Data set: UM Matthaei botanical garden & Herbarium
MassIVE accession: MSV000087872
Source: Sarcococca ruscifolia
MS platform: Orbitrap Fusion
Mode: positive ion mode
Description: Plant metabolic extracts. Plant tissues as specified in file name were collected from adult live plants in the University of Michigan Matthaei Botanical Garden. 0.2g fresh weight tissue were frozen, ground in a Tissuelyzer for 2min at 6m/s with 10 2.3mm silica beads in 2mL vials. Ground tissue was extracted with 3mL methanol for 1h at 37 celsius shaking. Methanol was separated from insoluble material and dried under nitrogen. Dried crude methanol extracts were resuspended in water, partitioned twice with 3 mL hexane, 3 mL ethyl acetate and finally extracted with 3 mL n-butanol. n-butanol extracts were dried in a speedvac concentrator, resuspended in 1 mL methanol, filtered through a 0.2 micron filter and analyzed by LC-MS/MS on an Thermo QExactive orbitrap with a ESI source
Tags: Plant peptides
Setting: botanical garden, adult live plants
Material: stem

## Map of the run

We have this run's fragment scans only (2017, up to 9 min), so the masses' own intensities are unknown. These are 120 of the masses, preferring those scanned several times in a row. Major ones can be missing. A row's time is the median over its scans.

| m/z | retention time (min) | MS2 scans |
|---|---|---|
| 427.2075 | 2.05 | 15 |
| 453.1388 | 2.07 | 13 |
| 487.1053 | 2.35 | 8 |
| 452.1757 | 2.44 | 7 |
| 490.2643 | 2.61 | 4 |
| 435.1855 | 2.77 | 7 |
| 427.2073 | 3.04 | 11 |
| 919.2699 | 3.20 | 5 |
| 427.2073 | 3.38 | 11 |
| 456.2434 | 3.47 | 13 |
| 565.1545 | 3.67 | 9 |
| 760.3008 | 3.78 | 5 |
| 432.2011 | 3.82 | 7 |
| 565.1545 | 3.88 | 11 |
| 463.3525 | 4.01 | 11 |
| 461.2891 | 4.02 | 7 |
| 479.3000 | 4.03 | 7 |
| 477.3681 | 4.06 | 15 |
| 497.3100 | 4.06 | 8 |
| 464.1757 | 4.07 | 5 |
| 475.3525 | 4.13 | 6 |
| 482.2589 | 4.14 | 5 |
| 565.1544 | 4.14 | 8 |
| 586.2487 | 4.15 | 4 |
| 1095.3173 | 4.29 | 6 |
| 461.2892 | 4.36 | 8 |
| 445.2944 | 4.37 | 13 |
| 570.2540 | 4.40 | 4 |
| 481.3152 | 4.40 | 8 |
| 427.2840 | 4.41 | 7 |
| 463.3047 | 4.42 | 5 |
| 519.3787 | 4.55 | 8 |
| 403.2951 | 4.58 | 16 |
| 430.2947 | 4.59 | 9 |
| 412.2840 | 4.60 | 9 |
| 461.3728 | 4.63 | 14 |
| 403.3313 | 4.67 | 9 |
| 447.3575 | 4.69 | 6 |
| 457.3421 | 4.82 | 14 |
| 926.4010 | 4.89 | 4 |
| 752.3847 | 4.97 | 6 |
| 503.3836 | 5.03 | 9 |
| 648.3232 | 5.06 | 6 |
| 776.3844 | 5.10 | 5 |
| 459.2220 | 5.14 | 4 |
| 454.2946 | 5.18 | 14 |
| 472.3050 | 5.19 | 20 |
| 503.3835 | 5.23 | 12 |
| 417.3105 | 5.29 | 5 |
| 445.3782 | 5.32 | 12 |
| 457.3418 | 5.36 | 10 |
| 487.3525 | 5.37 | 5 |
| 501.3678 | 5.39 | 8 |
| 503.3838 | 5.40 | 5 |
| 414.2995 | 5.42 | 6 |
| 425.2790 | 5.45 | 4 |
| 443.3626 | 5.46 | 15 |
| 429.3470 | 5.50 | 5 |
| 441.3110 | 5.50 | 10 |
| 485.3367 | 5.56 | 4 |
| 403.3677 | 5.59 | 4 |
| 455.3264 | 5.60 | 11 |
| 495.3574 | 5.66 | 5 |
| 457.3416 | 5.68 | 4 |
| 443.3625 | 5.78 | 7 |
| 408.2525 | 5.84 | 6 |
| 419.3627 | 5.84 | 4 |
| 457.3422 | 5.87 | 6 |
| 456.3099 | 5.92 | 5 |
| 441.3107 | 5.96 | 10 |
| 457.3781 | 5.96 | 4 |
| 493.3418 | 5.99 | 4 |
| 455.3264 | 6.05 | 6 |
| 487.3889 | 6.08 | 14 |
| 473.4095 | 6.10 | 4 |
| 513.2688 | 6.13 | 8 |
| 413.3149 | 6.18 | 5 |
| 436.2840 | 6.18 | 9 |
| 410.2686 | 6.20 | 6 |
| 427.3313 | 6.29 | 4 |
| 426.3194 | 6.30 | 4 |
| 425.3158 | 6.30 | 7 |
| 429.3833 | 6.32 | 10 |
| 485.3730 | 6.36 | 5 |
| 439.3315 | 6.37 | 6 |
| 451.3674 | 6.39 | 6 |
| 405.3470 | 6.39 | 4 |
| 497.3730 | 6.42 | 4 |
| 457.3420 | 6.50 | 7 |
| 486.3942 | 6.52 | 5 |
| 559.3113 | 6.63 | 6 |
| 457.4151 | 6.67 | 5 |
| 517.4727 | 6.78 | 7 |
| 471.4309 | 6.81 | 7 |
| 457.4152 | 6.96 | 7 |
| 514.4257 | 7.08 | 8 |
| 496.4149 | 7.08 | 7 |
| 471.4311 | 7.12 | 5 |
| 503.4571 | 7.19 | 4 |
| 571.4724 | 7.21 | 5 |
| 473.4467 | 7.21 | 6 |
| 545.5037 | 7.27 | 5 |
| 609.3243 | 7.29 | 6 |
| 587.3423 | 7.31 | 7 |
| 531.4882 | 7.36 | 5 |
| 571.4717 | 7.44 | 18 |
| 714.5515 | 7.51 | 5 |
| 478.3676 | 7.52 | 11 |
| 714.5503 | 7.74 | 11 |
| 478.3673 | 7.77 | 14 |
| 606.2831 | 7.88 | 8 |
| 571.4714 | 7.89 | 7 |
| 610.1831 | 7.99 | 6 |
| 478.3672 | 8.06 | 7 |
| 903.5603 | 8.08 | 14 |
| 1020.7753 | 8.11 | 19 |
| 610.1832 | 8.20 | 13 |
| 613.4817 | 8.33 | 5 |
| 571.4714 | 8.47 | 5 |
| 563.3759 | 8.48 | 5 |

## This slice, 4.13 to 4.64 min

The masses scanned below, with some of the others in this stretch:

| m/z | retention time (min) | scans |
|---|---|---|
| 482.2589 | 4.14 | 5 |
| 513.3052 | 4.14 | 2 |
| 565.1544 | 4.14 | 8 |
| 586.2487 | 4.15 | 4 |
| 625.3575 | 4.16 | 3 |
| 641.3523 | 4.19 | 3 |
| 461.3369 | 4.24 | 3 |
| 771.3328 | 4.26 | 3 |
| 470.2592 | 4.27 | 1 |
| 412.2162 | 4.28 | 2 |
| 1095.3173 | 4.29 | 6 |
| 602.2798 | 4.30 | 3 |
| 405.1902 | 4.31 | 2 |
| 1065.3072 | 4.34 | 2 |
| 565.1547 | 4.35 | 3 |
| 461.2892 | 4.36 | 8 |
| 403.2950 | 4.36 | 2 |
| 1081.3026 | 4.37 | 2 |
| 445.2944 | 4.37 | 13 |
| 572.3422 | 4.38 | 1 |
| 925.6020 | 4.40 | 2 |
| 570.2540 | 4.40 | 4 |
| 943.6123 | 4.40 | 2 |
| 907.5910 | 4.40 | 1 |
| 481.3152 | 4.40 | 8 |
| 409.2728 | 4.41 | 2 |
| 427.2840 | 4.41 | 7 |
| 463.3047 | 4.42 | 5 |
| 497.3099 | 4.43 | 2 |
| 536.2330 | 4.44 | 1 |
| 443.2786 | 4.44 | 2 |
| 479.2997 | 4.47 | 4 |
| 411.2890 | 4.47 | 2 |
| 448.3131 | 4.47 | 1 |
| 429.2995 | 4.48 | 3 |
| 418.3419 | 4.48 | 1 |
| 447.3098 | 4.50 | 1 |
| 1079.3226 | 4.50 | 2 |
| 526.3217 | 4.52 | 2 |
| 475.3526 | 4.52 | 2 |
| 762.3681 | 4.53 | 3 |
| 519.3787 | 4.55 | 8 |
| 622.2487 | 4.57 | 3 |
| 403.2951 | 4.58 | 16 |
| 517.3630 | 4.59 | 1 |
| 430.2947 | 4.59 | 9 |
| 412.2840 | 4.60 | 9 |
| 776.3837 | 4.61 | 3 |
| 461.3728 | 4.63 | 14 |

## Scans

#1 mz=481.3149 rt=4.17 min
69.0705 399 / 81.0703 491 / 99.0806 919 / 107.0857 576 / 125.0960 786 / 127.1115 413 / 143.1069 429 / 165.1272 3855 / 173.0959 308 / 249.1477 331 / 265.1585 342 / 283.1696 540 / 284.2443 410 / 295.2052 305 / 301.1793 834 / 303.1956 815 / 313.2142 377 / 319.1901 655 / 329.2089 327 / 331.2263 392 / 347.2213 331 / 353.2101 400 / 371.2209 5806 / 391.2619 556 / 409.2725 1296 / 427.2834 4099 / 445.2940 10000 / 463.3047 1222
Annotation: [M+H]+, C27H44O7, C12(C)CCC3C(=CC(=O)C4CC(O)C(O)CC43C)C1(O)CCC2C(C)(O)C(O)CCC(C)(C)O, Ecdysterone [level 2] Ambiguous: CC(C)(O)CCC(O)C(C)(O)C1CCC2(O)C3=C(CCC12C)C1(C)CC(O)C(O)CC1C(=O)C3 fits too. (Lipids and lipid-like molecules / Steroids and steroid derivatives).
Fragment ions: 69.0705 = C5H9+ | 81.0703 = C6H9+ | 99.0806 = C6H11O+ | 107.0857 = C8H11+ | 125.0960 = C8H13O+ | 127.1115 = C8H15O+ | 143.1069 = C8H15O2+ | 165.1272 = C11H17O+ | 173.0959 = C12H13O+ | 249.1477 = C15H21O3+ | 303.1956 = C19H27O3+ (C8H18O4 lost) | 319.1901 = C19H27O4+ (C8H18O3 lost) | 331.2263 = C21H31O3+ (C6H14O4 lost) | 347.2213 = C21H31O4+ (C6H14O3 lost) | 391.2619 = C27H35O2+ | 409.2725 = C27H37O3+ | 427.2834 = C27H39O4+ (3 H2O lost) | 445.2940 = C27H41O5+ (2 H2O lost) | 463.3047 = C27H43O6+ (H2O lost)

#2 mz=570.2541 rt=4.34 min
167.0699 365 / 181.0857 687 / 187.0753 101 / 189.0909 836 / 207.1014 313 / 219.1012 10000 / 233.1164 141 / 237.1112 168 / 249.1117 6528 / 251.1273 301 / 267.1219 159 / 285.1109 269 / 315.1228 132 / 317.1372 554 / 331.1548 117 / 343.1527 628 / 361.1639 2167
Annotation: [M+NH4]+ of C27H36O12; a weak lead is 5'-Methoxyisolariciresinol 3alpha-O-beta-glucopyranoside, COc1cc2c(cc1O)C(c1cc(OC)c(O)c(OC)c1)C(COC1OC(CO)C(O)C(O)C1O)C(CO)C2 or something close to it.
Fragment ions: 181.0857 = C10H13O3+ | 189.0909 = C12H13O2+ | 219.1012 = C13H15O3+ | 249.1117 = C14H17O4+ | 317.1372 = C18H21O5+ | 361.1639 = C20H25O6+

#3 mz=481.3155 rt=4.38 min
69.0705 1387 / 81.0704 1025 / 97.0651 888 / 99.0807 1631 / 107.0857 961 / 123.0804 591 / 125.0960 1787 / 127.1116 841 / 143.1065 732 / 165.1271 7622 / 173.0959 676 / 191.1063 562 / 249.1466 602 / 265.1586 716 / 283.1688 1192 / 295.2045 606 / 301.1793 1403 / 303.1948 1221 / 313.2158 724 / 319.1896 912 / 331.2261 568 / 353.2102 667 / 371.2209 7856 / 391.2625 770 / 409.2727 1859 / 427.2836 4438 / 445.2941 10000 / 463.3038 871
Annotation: [M+H]+ of C27H44O7, probably Ecdysterone, CC(C)(O)CCC(O)C(C)(O)C1CCC2(O)C3=CC(=O)C4CC(O)C(O)CC4(C)C3CCC12C. Class: Steroids and steroid derivatives.
Fragment ions: 69.0705 = C5H9+ | 81.0704 = C6H9+ | 97.0651 = C6H9O+ | 99.0807 = C6H11O+ | 107.0857 = C8H11+ | 123.0804 = C8H11O+ | 125.0960 = C8H13O+ | 127.1116 = C8H15O+ | 143.1065 = C8H15O2+ | 165.1271 = C11H17O+ | 173.0959 = C12H13O+ | 191.1063 = C12H15O2+ | 303.1948 = C19H27O3+ (C8H18O4 lost) | 319.1896 = C19H27O4+ (C8H18O3 lost) | 331.2261 = C21H31O3+ (C6H14O4 lost) | 391.2625 = C27H35O2+ | 409.2727 = C27H37O3+ | 427.2836 = C27H39O4+ (3 H2O lost) | 445.2941 = C27H41O5+ (2 H2O lost) | 463.3038 = C27H43O6+ (H2O lost)
Chance of each structure for C27H44O7 [M+H]+: Ecdysterone, CC(C)(O)CCC(O)C(C)(O)C1CCC2(O)C3=CC(=O)C4CC(O)C(O)CC4(C)C3CCC12C: 0.78 | CC(C)(O)CCC(O)C(C)(O)C1CCC(=O)C23CC(=O)C4CC(O)C(O)CC4(C)C2CCC13C: 0.03 | none of these: 0.19

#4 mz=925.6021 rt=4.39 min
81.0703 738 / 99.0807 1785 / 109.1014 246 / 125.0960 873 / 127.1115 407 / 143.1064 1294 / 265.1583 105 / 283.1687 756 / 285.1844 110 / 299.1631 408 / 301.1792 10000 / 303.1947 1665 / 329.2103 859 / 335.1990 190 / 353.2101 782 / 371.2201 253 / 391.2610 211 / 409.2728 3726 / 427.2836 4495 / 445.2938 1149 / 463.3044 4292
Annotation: Ion formula C54H85O12+; adduct and structure open. Class: Steroids and steroid derivatives.
Fragment ions: 81.0703 = C6H9+ | 99.0807 = C6H11O+ | 125.0960 = C8H13O+ | 127.1115 = C8H15O+ | 143.1064 = C8H15O2+ | 283.1687 = C19H23O2+ | 299.1631 = C19H23O3+ | 301.1792 = C19H25O3+ | 303.1947 = C19H27O3+ | 329.2103 = C21H29O3+ | 353.2101 = C23H29O3+ | 409.2728 = C27H37O3+ | 427.2836 = C27H39O4+ | 445.2938 = C27H41O5+ | 463.3044 = C27H43O6+
Chance of each structure for C27H42O6 [2M+H]+: CC(C)(O)CCC(O)C(C)(O)C1CCC2C3=CC(=O)C4CC(O)C(O)CC4(C)C3=CCC21C: 0.19 | shidasterone, CC1(C)CCC(C(C)(O)C2CCC3(O)C4=CC(=O)C5CC(O)C(O)CC5(C)C4CCC23C)O1: 0.09 | CC(C)(O)CCC(O)C(C)(O)C1CCC2(O)C3=CC(=O)C4CC=C(O)CC4(C)C3CCC12C: 0.07 | none of these: 0.65

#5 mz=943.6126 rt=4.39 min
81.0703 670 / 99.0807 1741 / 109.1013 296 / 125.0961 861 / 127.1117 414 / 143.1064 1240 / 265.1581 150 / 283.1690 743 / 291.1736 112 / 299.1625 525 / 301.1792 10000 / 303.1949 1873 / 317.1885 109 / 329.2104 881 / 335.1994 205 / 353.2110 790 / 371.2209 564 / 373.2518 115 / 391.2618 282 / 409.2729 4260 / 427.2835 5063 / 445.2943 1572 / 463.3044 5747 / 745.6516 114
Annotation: Ion formula C54H87O13+; adduct and structure open. This ion alone may not settle the call.
Fragment ions: 81.0703 = C6H9+ | 99.0807 = C6H11O+ | 125.0961 = C8H13O+ | 127.1117 = C8H15O+ | 143.1064 = C8H15O2+ | 283.1690 = C19H23O2+ | 301.1792 = C19H25O3+ | 303.1949 = C19H27O3+ | 329.2104 = C21H29O3+ | 353.2110 = C23H29O3+ | 371.2209 = C23H31O4+ | 409.2729 = C27H37O3+ | 427.2835 = C27H39O4+ | 445.2943 = C27H41O5+ | 463.3044 = C27H43O6+

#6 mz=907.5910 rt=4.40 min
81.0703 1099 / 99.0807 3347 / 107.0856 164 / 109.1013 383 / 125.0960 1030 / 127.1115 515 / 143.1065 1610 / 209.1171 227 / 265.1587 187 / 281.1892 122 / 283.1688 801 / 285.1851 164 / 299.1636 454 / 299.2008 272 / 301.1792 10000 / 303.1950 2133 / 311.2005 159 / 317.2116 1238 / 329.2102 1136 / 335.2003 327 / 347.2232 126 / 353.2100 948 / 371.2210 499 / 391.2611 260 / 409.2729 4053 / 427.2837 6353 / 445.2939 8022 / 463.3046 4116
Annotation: Tentative composition C54H83O11+. This ion alone may not settle the call.
Fragment ions: 81.0703 = C6H9+ | 99.0807 = C6H11O+ | 125.0960 = C8H13O+ | 127.1115 = C8H15O+ | 143.1065 = C8H15O2+ | 283.1688 = C19H23O2+ | 299.1636 = C19H23O3+ | 301.1792 = C19H25O3+ | 303.1950 = C19H27O3+ | 317.2116 = C20H29O3+ | 329.2102 = C21H29O3+ | 353.2100 = C23H29O3+ | 371.2210 = C23H31O4+ | 409.2729 = C27H37O3+ | 427.2837 = C27H39O4+ | 445.2939 = C27H41O5+ | 463.3046 = C27H43O6+

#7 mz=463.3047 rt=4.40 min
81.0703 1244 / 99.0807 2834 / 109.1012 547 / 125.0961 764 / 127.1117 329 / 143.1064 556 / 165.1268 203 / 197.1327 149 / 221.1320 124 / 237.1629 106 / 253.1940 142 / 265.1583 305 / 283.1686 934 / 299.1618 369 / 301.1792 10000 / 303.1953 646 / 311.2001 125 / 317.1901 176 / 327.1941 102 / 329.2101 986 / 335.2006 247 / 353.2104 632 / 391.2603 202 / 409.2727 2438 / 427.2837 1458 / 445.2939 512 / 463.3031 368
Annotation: This mass peaks at the same time as that of scan 1, and together they fit one molecule, C27H44O7, as [M+H]+ there and [M+H-H2O]+ here. The ion is then C27H43O6+.
Fragment ions: 81.0703 = C6H9+ | 99.0807 = C6H11O+ | 109.1012 = C8H13+ | 125.0961 = C8H13O+ | 143.1064 = C8H15O2+ | 301.1792 = C19H25O3+ (C8H18O3 lost) | 303.1953 = C19H27O3+ (C8H16O3 lost) | 329.2101 = C21H29O3+ (C6H14O3 lost) | 409.2727 = C27H37O3+ (3 H2O lost) | 427.2837 = C27H39O4+ (2 H2O lost) | 445.2939 = C27H41O5+ (H2O lost) | 463.3031 = C27H43O6+ precursor

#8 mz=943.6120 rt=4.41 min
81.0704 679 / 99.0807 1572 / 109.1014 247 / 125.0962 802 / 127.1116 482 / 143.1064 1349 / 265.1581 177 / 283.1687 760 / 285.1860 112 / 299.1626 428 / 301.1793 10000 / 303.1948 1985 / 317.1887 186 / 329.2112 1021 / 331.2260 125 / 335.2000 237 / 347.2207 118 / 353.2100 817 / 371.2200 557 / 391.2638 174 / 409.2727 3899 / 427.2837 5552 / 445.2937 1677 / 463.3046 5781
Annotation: Tentative composition C54H87O13+. This ion alone may not settle the call.
Fragment ions: 81.0704 = C6H9+ | 99.0807 = C6H11O+ | 125.0962 = C8H13O+ | 127.1116 = C8H15O+ | 143.1064 = C8H15O2+ | 283.1687 = C19H23O2+ | 301.1793 = C19H25O3+ | 303.1948 = C19H27O3+ | 329.2112 = C21H29O3+ | 353.2100 = C23H29O3+ | 409.2727 = C27H37O3+ | 427.2837 = C27H39O4+ | 445.2937 = C27H41O5+ | 463.3046 = C27H43O6+

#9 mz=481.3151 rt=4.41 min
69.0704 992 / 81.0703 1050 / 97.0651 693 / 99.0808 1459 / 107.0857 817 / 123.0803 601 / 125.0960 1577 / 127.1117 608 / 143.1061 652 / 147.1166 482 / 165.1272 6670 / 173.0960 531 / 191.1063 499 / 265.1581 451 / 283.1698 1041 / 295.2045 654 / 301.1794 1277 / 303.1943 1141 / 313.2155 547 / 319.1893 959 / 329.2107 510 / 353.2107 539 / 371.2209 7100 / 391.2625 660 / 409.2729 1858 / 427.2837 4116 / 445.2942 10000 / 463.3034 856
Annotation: [M+H]+ of C27H44O7, probably Ecdysterone, CC(C)(O)CCC(O)C(C)(O)C1CCC2(O)C3=CC(=O)C4CC(O)C(O)CC4(C)C3CCC12C. Class: Steroids and steroid derivatives.
Fragment ions: 69.0704 = C5H9+ | 81.0703 = C6H9+ | 97.0651 = C6H9O+ | 99.0808 = C6H11O+ | 107.0857 = C8H11+ | 123.0803 = C8H11O+ | 125.0960 = C8H13O+ | 127.1117 = C8H15O+ | 143.1061 = C8H15O2+ | 147.1166 = C11H15+ | 165.1272 = C11H17O+ | 173.0960 = C12H13O+ | 191.1063 = C12H15O2+ | 319.1893 = C19H27O4+ (C8H18O3 lost) | 391.2625 = C27H35O2+ | 409.2729 = C27H37O3+ | 427.2837 = C27H39O4+ (3 H2O lost) | 445.2942 = C27H41O5+ (2 H2O lost)
Chance of each structure for C27H44O7 [M+H]+: Ecdysterone, CC(C)(O)CCC(O)C(C)(O)C1CCC2(O)C3=CC(=O)C4CC(O)C(O)CC4(C)C3CCC12C: 0.78 | CC(C)(O)CCC(O)C(C)(O)C1CCC(=O)C23CC(=O)C4CC(O)C(O)CC4(C)C2CCC13C: 0.03 | none of these: 0.19

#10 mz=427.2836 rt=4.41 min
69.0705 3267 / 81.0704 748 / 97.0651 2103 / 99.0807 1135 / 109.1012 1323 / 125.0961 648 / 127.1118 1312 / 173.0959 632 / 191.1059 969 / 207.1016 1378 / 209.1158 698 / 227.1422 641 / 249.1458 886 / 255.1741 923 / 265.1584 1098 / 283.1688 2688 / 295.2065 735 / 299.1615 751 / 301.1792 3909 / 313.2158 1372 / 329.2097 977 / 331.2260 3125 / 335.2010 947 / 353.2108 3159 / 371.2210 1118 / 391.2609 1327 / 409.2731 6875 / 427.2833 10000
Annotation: Ion formula C27H39O4+; adduct and structure open. Class: Steroids and steroid derivatives. May be an in-source fragment.
Fragment ions: 69.0705 = C5H9+ | 81.0704 = C6H9+ | 97.0651 = C6H9O+ | 99.0807 = C6H11O+ | 109.1012 = C8H13+ | 125.0961 = C8H13O+ | 127.1118 = C8H15O+ | 173.0959 = C12H13O+ | 191.1059 = C12H15O2+ | 207.1016 = C12H15O3+ | 227.1422 = C16H19O+ | 255.1741 = C18H23O+ (C9H16O3 lost) | 265.1584 = C19H21O+ (C8H18O3 lost) | 283.1688 = C19H23O2+ (C8H16O2 lost) | 295.2065 = C21H27O+ (C6H12O3 lost) | 301.1792 = C19H25O3+ (C8H14O lost) | 313.2158 = C21H29O2+ (C6H10O2 lost) | 331.2260 = C21H31O3+ (C6H8O lost) | 353.2108 = C23H29O3+ (C4H10O lost) | 371.2210 = C23H31O4+ (C4H8 lost) | 409.2731 = C27H37O3+ (H2O lost) | 427.2833 = C27H39O4+ precursor

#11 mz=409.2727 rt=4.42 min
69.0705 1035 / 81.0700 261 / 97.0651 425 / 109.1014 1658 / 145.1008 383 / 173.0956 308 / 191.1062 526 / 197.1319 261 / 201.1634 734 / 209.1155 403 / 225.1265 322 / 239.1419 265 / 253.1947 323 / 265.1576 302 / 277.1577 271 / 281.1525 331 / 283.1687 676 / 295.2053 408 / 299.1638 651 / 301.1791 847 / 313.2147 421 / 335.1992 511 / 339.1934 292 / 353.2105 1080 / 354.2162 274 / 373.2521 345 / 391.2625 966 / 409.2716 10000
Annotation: Ion formula C27H37O3+; adduct and structure open.
Fragment ions: 69.0705 = C5H9+ | 81.0700 = C6H9+ | 97.0651 = C6H9O+ | 109.1014 = C8H13+ | 145.1008 = C11H13+ | 173.0956 = C12H13O+ | 191.1062 = C12H15O2+ | 197.1319 = C15H17+ | 201.1634 = C15H21+ | 225.1265 = C16H17O+ (C11H20O2 lost) | 253.1947 = C19H25+ (C8H12O3 lost) | 265.1576 = C19H21O+ (C8H16O2 lost) | 277.1577 = C20H21O+ (C7H16O2 lost) | 281.1525 = C19H21O2+ (C8H16O lost) | 283.1687 = C19H23O2+ (C8H14O lost) | 295.2053 = C21H27O+ (C6H10O2 lost) | 299.1638 = C19H23O3+ (C8H14 lost) | 301.1791 = C19H25O3+ (C8H12 lost) | 353.2105 = C23H29O3+ (C4H8 lost) | 373.2521 = C27H33O+ (2 H2O lost) | 391.2625 = C27H35O2+ (H2O lost) | 409.2716 = C27H37O3+ precursor

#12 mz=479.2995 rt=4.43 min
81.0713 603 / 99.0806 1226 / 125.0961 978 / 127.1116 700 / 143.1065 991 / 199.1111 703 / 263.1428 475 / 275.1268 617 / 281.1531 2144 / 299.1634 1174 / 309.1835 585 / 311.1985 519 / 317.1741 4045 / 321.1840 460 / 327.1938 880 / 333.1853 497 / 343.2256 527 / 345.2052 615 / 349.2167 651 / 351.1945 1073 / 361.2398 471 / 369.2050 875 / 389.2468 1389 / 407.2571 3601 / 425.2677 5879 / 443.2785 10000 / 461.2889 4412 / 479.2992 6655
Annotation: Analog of Ecdysterone (CC(C)(O)CCC(O)C(C)(O)C1CCC2(O)C3=C(CCC12C)C1(C)CC(O)C(O)CC1C(=O)C3); mass difference -2.0157, -H2. Ion C27H43O7+, neutral C27H42O7. The link is tentative.
Fragment ions: 99.0806 = C6H11O+ | 125.0961 = C8H13O+ | 127.1116 = C8H15O+ | 143.1065 = C8H15O2+ | 263.1428 = C19H19O+ | 317.1741 = C19H25O4+ (C8H18O3 lost) | 345.2052 = C21H29O4+ (C6H14O3 lost) | 389.2468 = C27H33O2+ | 407.2571 = C27H35O3+ | 425.2677 = C27H37O4+ (3 H2O lost) | 443.2785 = C27H39O5+ (2 H2O lost) | 461.2889 = C27H41O6+ (H2O lost) | 479.2992 = C27H43O7+ precursor

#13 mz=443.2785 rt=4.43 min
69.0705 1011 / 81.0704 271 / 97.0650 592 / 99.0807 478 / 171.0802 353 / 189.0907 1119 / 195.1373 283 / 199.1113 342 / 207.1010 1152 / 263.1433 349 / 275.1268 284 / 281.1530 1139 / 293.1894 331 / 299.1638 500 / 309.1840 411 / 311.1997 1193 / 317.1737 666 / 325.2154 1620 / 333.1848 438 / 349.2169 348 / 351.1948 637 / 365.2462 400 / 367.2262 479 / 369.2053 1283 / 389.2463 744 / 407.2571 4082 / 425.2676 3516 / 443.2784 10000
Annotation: Ion formula C27H39O5+; adduct and structure open. May be an in-source fragment.
Fragment ions: 69.0705 = C5H9+ | 81.0704 = C6H9+ | 97.0650 = C6H9O+ | 99.0807 = C6H11O+ | 171.0802 = C12H11O+ | 189.0907 = C12H13O2+ | 195.1373 = C12H19O2+ | 199.1113 = C14H15O+ | 207.1010 = C12H15O3+ | 275.1268 = C16H19O4+ (C11H20O lost) | 281.1530 = C19H21O2+ (C8H18O3 lost) | 293.1894 = C21H25O+ (C6H14O4 lost) | 299.1638 = C19H23O3+ (C8H16O2 lost) | 309.1840 = C21H25O2+ (C6H14O3 lost) | 311.1997 = C21H27O2+ (C6H12O3 lost) | 317.1737 = C19H25O4+ (C8H14O lost) | 325.2154 = C22H29O2+ (C5H10O3 lost) | 349.2169 = C24H29O2+ | 365.2462 = C25H33O2+ (C2H6O3 lost) | 367.2262 = C24H31O3+ (C3H8O2 lost) | 369.2053 = C23H29O4+ (C4H10O lost) | 389.2463 = C27H33O2+ (3 H2O lost) | 407.2571 = C27H35O3+ (2 H2O lost) | 425.2676 = C27H37O4+ (H2O lost) | 443.2784 = C27H39O5+ precursor

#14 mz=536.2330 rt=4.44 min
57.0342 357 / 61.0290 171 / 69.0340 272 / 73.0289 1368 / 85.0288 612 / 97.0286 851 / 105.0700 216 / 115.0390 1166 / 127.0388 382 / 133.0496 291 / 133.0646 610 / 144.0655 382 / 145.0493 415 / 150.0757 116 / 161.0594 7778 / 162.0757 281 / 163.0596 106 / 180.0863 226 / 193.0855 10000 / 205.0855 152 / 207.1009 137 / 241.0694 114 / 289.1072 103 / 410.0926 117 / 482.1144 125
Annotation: Likely formula C23H34O13 ([M+NH4]+, ion C23H38NO13+). Class: Organooxygen compounds.
Fragment ions: 73.0289 = C3H5O2+ | 85.0288 = C4H5O2+ | 97.0286 = C5H5O2+ | 115.0390 = C5H7O3+ | 133.0646 = C9H9O+ | 145.0493 = C6H9O4+ | 161.0594 = C10H9O2+ | 193.0855 = C11H13O3+
Chance of each structure for C23H34O13 [M+NH4]+: COc1cc(C=CCO)cc(OC)c1OC1OC(COC2OC(C)C(O)C(O)C2O)C(O)C(O)C1O: 0.05 | COc1cc(C=CCOC2OC(CO)C(O)C(O)C2O)cc(OC)c1OC1OC(C)C(O)C(O)C1O (in silico): 0.05 | COc1cc(C=CCOC2OC(C)C(O)C(O)C2O)cc(OC)c1OC1OC(CO)C(O)C(O)C1O (in silico): 0.03 | none of these: 0.87

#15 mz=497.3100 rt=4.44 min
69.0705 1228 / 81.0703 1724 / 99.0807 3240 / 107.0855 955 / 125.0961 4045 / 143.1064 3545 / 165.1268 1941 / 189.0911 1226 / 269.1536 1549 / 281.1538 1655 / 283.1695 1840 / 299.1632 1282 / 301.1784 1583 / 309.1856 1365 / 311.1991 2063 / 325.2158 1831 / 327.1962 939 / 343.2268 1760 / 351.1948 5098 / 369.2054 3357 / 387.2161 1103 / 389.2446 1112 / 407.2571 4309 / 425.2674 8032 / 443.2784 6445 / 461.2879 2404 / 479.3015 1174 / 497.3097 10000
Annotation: Likely formula C27H44O8 ([M+H]+, ion C27H45O8+). Class: Steroids and steroid derivatives.
Fragment ions: 69.0705 = C5H9+ | 81.0703 = C6H9+ | 99.0807 = C6H11O+ | 107.0855 = C8H11+ | 125.0961 = C8H13O+ | 143.1064 = C8H15O2+ | 165.1268 = C11H17O+ | 189.0911 = C12H13O2+ | 269.1536 = C18H21O2+ | 407.2571 = C27H35O3+ | 425.2674 = C27H37O4+ | 443.2784 = C27H39O5+ (3 H2O lost) | 497.3097 = C27H45O8+ precursor
Chance of each structure for C27H44O8 [M+H]+: Turkesterone, CC(C)(O)CCC(O)C(C)(O)C1CCC2(O)C3=CC(=O)C4CC(O)C(O)CC4(C)C3C(O)CC12C: 0.10 | CC(C)(O)CCC(O)C(C)(O)C1CCC2(O)C3=CC(=O)C4(O)CC(O)C(O)CC4(C)C3CCC12C: 0.06 | none of these: 0.84

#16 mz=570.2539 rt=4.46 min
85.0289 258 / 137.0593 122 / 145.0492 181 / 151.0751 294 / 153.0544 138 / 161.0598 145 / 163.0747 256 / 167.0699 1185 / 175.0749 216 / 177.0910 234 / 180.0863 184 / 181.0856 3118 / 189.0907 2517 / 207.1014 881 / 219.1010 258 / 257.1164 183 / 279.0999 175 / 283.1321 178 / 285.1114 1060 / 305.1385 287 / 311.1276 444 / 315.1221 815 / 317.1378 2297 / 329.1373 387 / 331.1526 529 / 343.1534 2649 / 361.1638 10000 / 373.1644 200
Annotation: [M+NH4]+ of C27H36O12; a weak lead is COc1cc(C2Oc3c(OC)cc(CCCO)cc3C2COC2OC(CO)C(O)C(O)C2O)cc(OC)c1O or something close to it. Class: 2-arylbenzofuran flavonoids.
Fragment ions: 167.0699 = C9H11O3+ | 181.0856 = C10H13O3+ | 189.0907 = C12H13O2+ | 207.1014 = C12H15O3+ | 285.1114 = C17H17O4+ | 311.1276 = C19H19O4+ | 315.1221 = C18H19O5+ | 317.1378 = C18H21O5+ | 343.1534 = C20H23O5+ | 361.1638 = C20H25O6+

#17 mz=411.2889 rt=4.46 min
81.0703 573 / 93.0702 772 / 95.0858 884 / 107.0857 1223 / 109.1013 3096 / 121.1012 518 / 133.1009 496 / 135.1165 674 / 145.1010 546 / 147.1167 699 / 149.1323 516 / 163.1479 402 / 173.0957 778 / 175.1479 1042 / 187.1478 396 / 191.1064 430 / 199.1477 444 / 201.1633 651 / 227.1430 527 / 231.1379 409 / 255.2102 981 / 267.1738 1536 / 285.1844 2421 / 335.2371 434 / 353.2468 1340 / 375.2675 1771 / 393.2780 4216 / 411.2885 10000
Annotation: Ion formula C27H39O3+; adduct and structure open.
Fragment ions: 81.0703 = C6H9+ | 93.0702 = C7H9+ | 95.0858 = C7H11+ | 107.0857 = C8H11+ | 109.1013 = C8H13+ | 121.1012 = C9H13+ | 133.1009 = C10H13+ | 135.1165 = C10H15+ | 145.1010 = C11H13+ | 147.1167 = C11H15+ | 149.1323 = C11H17+ | 163.1479 = C12H19+ | 173.0957 = C12H13O+ | 175.1479 = C13H19+ | 187.1478 = C14H19+ | 191.1064 = C12H15O2+ | 199.1477 = C15H19+ | 201.1633 = C15H21+ | 227.1430 = C16H19O+ (C11H20O2 lost) | 231.1379 = C15H19O2+ (C12H20O lost) | 255.2102 = C19H27+ (C8H12O3 lost) | 267.1738 = C19H23O+ (C8H16O2 lost) | 285.1844 = C19H25O2+ (C8H14O lost) | 335.2371 = C24H31O+ (C3H8O2 lost) | 353.2468 = C24H33O2+ (C3H6O lost) | 375.2675 = C27H35O+ (2 H2O lost) | 393.2780 = C27H37O2+ (H2O lost) | 411.2885 = C27H39O3+ precursor

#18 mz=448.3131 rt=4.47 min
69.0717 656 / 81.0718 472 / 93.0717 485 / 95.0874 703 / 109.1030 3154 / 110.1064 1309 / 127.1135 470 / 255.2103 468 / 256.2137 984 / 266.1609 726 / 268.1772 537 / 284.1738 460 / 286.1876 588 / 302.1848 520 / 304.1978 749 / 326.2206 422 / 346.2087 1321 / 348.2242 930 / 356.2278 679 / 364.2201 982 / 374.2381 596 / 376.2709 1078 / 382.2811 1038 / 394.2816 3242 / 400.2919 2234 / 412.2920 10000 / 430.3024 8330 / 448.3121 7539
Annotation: Ion formula C27H43O5+; adduct and structure open. The selected precursor is its M+1 isotope peak.

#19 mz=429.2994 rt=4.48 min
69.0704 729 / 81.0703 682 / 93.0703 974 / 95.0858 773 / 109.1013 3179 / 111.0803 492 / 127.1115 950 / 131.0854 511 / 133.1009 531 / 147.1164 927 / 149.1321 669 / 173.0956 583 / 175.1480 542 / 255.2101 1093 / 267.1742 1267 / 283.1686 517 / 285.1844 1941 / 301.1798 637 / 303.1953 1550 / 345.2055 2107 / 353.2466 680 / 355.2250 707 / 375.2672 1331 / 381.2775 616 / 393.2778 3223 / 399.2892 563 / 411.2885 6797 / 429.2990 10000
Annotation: Ion formula C27H41O4+; adduct and structure open. Class: Steroids and steroid derivatives.
Fragment ions: 69.0704 = C5H9+ | 81.0703 = C6H9+ | 93.0703 = C7H9+ | 95.0858 = C7H11+ | 109.1013 = C8H13+ | 111.0803 = C7H11O+ | 127.1115 = C8H15O+ | 131.0854 = C10H11+ | 133.1009 = C10H13+ | 147.1164 = C11H15+ | 149.1321 = C11H17+ | 173.0956 = C12H13O+ | 175.1480 = C13H19+ | 255.2101 = C19H27+ (C8H14O4 lost) | 267.1742 = C19H23O+ (C8H18O3 lost) | 283.1686 = C19H23O2+ (C8H18O2 lost) | 285.1844 = C19H25O2+ (C8H16O2 lost) | 301.1798 = C19H25O3+ (C8H16O lost) | 303.1953 = C19H27O3+ (C8H14O lost) | 345.2055 = C21H29O4+ (C6H12 lost) | 353.2466 = C24H33O2+ (C3H8O2 lost) | 375.2672 = C27H35O+ (3 H2O lost) | 393.2778 = C27H37O2+ (2 H2O lost) | 399.2892 = C26H39O3+ (CH2O lost) | 411.2885 = C27H39O3+ (H2O lost) | 429.2990 = C27H41O4+ precursor

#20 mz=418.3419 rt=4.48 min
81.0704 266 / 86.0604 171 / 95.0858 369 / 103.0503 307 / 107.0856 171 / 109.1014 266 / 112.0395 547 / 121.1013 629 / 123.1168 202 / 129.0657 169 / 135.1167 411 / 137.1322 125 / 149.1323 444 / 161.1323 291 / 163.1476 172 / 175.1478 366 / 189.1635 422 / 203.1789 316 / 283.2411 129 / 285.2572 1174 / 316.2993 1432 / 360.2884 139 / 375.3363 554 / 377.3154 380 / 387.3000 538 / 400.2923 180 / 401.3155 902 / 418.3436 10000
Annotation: Ion formula C25H44N3O2+; adduct and structure open. Class: Steroids and steroid derivatives.
Fragment ions: 81.0704 = C6H9+ | 86.0604 = C4H8NO+ | 95.0858 = C7H11+ | 103.0503 = C3H7N2O2+ | 107.0856 = C8H11+ | 109.1014 = C8H13+ | 112.0395 = C5H6NO2+ | 121.1013 = C9H13+ | 123.1168 = C9H15+ | 129.0657 = C5H9N2O2+ | 135.1167 = C10H15+ | 137.1322 = C10H17+ | 149.1323 = C11H17+ | 161.1323 = C12H17+ | 163.1476 = C12H19+ | 175.1478 = C13H19+ | 189.1635 = C14H21+ | 203.1789 = C15H23+ | 283.2411 = C21H31+ (C4H13N3O2 lost) | 285.2572 = C21H33+ (C4H11N3O2 lost) | 316.2993 = C22H38N+ (C3H6N2O2 lost) | 375.3363 = C24H43N2O+ (HNCO lost) | 377.3154 = C23H41N2O2+ (C2H3N lost) | 387.3000 = C24H39N2O2+ (CH5N lost) | 401.3155 = C25H41N2O2+ (NH3 lost) | 418.3436 = C25H44N3O2+ precursor

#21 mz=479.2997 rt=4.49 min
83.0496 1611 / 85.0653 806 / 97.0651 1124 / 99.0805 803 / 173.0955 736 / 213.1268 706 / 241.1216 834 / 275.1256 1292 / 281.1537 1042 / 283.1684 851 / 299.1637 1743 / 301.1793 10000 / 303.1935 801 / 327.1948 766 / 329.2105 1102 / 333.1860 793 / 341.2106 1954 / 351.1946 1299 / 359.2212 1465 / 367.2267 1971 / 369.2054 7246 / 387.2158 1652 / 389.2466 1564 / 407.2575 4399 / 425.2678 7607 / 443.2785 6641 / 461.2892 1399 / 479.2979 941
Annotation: Appears at about the same time as scan 15, and the two masses fit one molecule, C27H44O8, as [M+H]+ there and [M+H-H2O]+ here. That would make the ion C27H43O7+.
Fragment ions: 83.0496 = C5H7O+ | 85.0653 = C5H9O+ | 97.0651 = C6H9O+ | 99.0805 = C6H11O+ | 173.0955 = C12H13O+ | 213.1268 = C15H17O+ | 241.1216 = C16H17O2+ | 301.1793 = C19H25O3+ (C8H18O4 lost) | 329.2105 = C21H29O3+ (C6H14O4 lost) | 359.2212 = C22H31O4+ (C5H12O3 lost) | 367.2267 = C24H31O3+ | 389.2466 = C27H33O2+ | 407.2575 = C27H35O3+ | 425.2678 = C27H37O4+ (3 H2O lost) | 443.2785 = C27H39O5+ (2 H2O lost) | 461.2892 = C27H41O6+ (H2O lost) | 479.2979 = C27H43O7+ precursor
Chance of each structure for C27H42O7 [M+H]+: CC(C)(O)CCC(=O)C(C)(O)C1CCC2(O)C3=CC(=O)C4CC(O)C(O)CC4(C)C3CCC12C: 0.09 | CC(C)(O)CCC(O)C(C)(O)C1CCC2(O)C3=CC(=O)C4CC(O)C(=O)CC4(C)C3CCC12C: 0.06 | CC(C)(O)CCC(O)C(C)(O)C1CCC2(C)C3=CC(=O)C4CC(O)C(O)CC4(C)C34CCC12O4: 0.05 | C=C(CC(O)C(O)C1CCC2(O)C3=CC(=O)C4CC(O)C(O)CC4(C)C3CCC12C)C(C)(C)O: 0.04 | CC1(C)CCC(C(C)(O)C2CCC3(O)C4=CC(=O)C5CC(O)C(O)CC5(C)C4C(O)CC23C)O1: 0.04 | none of these: 0.72

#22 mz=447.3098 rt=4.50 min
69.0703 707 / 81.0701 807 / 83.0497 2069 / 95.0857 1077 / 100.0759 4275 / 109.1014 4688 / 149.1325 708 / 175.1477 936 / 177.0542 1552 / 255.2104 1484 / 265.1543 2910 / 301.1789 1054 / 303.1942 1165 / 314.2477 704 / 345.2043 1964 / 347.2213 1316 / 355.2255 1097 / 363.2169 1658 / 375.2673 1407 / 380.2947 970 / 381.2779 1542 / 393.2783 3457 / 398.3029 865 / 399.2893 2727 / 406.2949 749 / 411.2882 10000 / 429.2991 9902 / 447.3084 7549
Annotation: Likely Ecdysone, CC(C(O)CCC(C)(C)O)C1CCC2(O)C3=CC(=O)C4CC(O)C(O)CC4(C)C3CCC12C or a close isomer (C27H44O6, [M+H-H2O]+). Class: Steroids and steroid derivatives.
Fragment ions: 69.0703 = C5H9+ | 81.0701 = C6H9+ | 83.0497 = C5H7O+ | 95.0857 = C7H11+ | 109.1014 = C8H13+ | 149.1325 = C11H17+ | 175.1477 = C13H19+ | 177.0542 = C10H9O3+ | 255.2104 = C19H27+ (C8H16O5 lost) | 301.1789 = C19H25O3+ (C8H18O2 lost) | 347.2213 = C21H31O4+ (C6H12O lost) | 363.2169 = C21H31O5+ (C6H12 lost) | 375.2673 = C27H35O+ | 381.2779 = C26H37O2+ | 393.2783 = C27H37O2+ (3 H2O lost) | 399.2893 = C26H39O3+ (CH4O2 lost) | 411.2882 = C27H39O3+ (2 H2O lost) | 429.2991 = C27H41O4+ (H2O lost) | 447.3084 = C27H43O5+ precursor
Chance of each structure: Ecdysone, CC(C(O)CCC(C)(C)O)C1CCC2(O)C3=CC(=O)C4CC(O)C(O)CC4(C)C3CCC12C as [M+H-H2O]+: 0.17 | CC(C)(O)CCCC(C)(O)C1CCC2(O)C3=CC(=O)C4CC(O)C(O)CC4(C)C3CCC12C as [M+H-H2O]+: 0.05 | 20,22-didehydrotaxisterone, CC(=CCCC(C)(C)O)C1CCC2(O)C3=CC(=O)C4CC(O)C(O)CC4(C)C3CCC12C as [M+H]+: 0.04 | none of these: 0.74

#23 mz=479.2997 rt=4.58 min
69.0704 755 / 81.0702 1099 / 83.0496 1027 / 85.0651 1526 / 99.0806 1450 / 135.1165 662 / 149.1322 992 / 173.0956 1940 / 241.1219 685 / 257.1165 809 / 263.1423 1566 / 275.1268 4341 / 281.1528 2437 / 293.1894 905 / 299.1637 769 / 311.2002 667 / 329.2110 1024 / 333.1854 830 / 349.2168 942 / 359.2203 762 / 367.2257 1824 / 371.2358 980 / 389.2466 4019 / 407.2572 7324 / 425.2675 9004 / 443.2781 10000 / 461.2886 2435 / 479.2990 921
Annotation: Comes out with scan 15, and the two masses fit one molecule, C27H44O8, as [M+H]+ there and [M+H-H2O]+ here. So this ion is probably C27H43O7+.
Fragment ions: 69.0704 = C5H9+ | 81.0702 = C6H9+ | 83.0496 = C5H7O+ | 85.0651 = C5H9O+ | 99.0806 = C6H11O+ | 135.1165 = C10H15+ | 149.1322 = C11H17+ | 173.0956 = C12H13O+ | 241.1219 = C16H17O2+ | 257.1165 = C16H17O3+ | 263.1423 = C19H19O+ | 275.1268 = C16H19O4+ | 329.2110 = C21H29O3+ (C6H14O4 lost) | 349.2168 = C24H29O2+ | 367.2257 = C24H31O3+ | 389.2466 = C27H33O2+ | 407.2572 = C27H35O3+ | 425.2675 = C27H37O4+ (3 H2O lost) | 443.2781 = C27H39O5+ (2 H2O lost) | 461.2886 = C27H41O6+ (H2O lost) | 479.2990 = C27H43O7+ precursor

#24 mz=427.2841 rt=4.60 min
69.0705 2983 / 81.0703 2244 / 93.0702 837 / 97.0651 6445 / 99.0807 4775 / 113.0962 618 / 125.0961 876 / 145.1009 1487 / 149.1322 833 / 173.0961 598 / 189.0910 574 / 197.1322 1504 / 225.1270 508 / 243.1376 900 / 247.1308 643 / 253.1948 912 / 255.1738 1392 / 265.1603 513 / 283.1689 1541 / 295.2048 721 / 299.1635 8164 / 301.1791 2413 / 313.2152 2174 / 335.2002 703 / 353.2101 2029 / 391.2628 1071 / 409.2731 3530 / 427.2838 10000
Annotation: Ion formula C27H39O4+; adduct and structure open. Class: Steroids and steroid derivatives.
Fragment ions: 69.0705 = C5H9+ | 81.0703 = C6H9+ | 93.0702 = C7H9+ | 97.0651 = C6H9O+ | 99.0807 = C6H11O+ | 113.0962 = C7H13O+ | 125.0961 = C8H13O+ | 145.1009 = C11H13+ | 149.1322 = C11H17+ | 173.0961 = C12H13O+ | 189.0910 = C12H13O2+ | 197.1322 = C15H17+ | 225.1270 = C16H17O+ | 243.1376 = C16H19O2+ (C11H20O2 lost) | 253.1948 = C19H25+ (C8H14O4 lost) | 255.1738 = C18H23O+ (C9H16O3 lost) | 283.1689 = C19H23O2+ (C8H16O2 lost) | 295.2048 = C21H27O+ (C6H12O3 lost) | 299.1635 = C19H23O3+ (C8H16O lost) | 301.1791 = C19H25O3+ (C8H14O lost) | 313.2152 = C21H29O2+ (C6H10O2 lost) | 353.2101 = C23H29O3+ (C4H10O lost) | 391.2628 = C27H35O2+ (2 H2O lost) | 409.2731 = C27H37O3+ (H2O lost) | 427.2838 = C27H39O4+ precursor

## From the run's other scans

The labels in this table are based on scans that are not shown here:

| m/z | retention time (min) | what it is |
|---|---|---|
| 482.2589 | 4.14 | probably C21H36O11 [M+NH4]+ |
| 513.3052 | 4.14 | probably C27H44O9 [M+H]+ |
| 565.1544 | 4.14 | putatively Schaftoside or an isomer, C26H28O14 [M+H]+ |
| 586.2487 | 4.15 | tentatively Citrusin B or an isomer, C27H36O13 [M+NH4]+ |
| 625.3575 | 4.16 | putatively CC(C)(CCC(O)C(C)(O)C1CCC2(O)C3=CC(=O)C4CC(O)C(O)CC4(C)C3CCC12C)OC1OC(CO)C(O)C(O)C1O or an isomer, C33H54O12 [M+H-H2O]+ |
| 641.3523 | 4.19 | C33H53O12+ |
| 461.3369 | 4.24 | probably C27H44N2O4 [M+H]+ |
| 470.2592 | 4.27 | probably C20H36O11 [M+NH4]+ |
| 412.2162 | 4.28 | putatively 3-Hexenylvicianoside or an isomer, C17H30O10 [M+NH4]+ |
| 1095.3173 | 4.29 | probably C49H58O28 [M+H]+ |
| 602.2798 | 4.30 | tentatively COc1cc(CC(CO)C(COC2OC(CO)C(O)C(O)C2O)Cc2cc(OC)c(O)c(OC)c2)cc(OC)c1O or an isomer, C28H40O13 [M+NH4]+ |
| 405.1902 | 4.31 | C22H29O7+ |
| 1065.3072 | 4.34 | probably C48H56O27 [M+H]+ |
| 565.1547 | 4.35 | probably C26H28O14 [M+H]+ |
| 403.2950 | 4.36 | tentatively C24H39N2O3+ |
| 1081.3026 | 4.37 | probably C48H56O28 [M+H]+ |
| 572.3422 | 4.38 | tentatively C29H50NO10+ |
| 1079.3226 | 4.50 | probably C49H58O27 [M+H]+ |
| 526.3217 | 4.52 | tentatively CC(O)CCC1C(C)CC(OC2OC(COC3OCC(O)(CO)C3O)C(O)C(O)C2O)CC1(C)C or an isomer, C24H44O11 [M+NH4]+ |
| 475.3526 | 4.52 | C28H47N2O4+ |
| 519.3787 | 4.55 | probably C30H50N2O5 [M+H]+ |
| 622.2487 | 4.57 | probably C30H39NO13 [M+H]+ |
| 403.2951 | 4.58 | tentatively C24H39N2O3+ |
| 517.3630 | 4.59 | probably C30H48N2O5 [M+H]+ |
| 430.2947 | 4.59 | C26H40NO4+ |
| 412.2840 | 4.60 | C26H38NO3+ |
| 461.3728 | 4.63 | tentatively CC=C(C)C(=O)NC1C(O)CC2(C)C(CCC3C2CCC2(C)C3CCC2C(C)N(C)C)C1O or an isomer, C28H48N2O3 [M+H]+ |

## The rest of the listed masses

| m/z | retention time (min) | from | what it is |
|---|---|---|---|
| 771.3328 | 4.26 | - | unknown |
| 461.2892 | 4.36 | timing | probably [M+H-2H2O]+ of the molecule that gives 497.3099 (C27H44O8) |
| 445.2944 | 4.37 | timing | probably [M+H-2H2O]+ of the molecule that gives 481.3152 (putatively Ecdysterone or an isomer) |
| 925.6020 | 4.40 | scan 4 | C54H85O12+ |
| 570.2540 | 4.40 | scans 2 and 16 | tentatively 5'-Methoxyisolariciresinol 3alpha-O-beta-glucopyranoside or an isomer, C27H36O12 [M+NH4]+ |
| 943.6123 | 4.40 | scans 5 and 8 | probably C54H87O13+ |
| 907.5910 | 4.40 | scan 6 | tentatively C54H83O11+ |
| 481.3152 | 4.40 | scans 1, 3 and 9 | putatively Ecdysterone or an isomer, C27H44O7 [M+H]+ |
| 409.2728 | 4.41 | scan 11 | C27H37O3+ |
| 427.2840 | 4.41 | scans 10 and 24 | C27H39O4+ |
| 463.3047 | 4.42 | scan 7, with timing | probably [M+H-H2O]+ of the molecule that gives 481.3152 (putatively Ecdysterone or an isomer) |
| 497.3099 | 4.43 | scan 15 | probably C27H44O8 [M+H]+ |
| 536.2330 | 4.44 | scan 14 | probably C23H34O13 [M+NH4]+ |
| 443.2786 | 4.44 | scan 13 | C27H39O5+ |
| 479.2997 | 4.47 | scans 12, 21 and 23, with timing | probably [M+H-H2O]+ of the molecule that gives 497.3099 (C27H44O8) |
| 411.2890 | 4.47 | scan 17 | C27H39O3+ |
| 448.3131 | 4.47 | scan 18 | perhaps an isotope peak of C27H43O5+ |
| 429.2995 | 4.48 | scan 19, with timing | probably [M+H-2H2O]+ of the molecule that gives 447.3098 (likely Ecdysone or an isomer) |
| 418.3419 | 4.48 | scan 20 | C25H44N3O2+ |
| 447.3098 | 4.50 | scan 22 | likely Ecdysone or an isomer, C27H44O6 [M+H-H2O]+ |
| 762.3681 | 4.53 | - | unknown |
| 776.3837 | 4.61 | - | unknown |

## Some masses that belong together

- At 4.40 min, 3 masses probably come from one molecule, putatively Ecdysterone or an isomer (C27H44O7): 481.3152 [M+H]+, 463.3047 [M+H-H2O]+ and 445.2944 [M+H-2H2O]+.
- At 4.43 min, 3 masses probably come from one molecule, C27H44O8: 497.3099 [M+H]+, 479.2997 [M+H-H2O]+ and 461.2892 [M+H-2H2O]+.
- At 4.50 min, 2 masses probably come from one molecule, likely Ecdysone or an isomer (C27H44O6): 447.3098 [M+H-H2O]+ and 429.2995 [M+H-2H2O]+.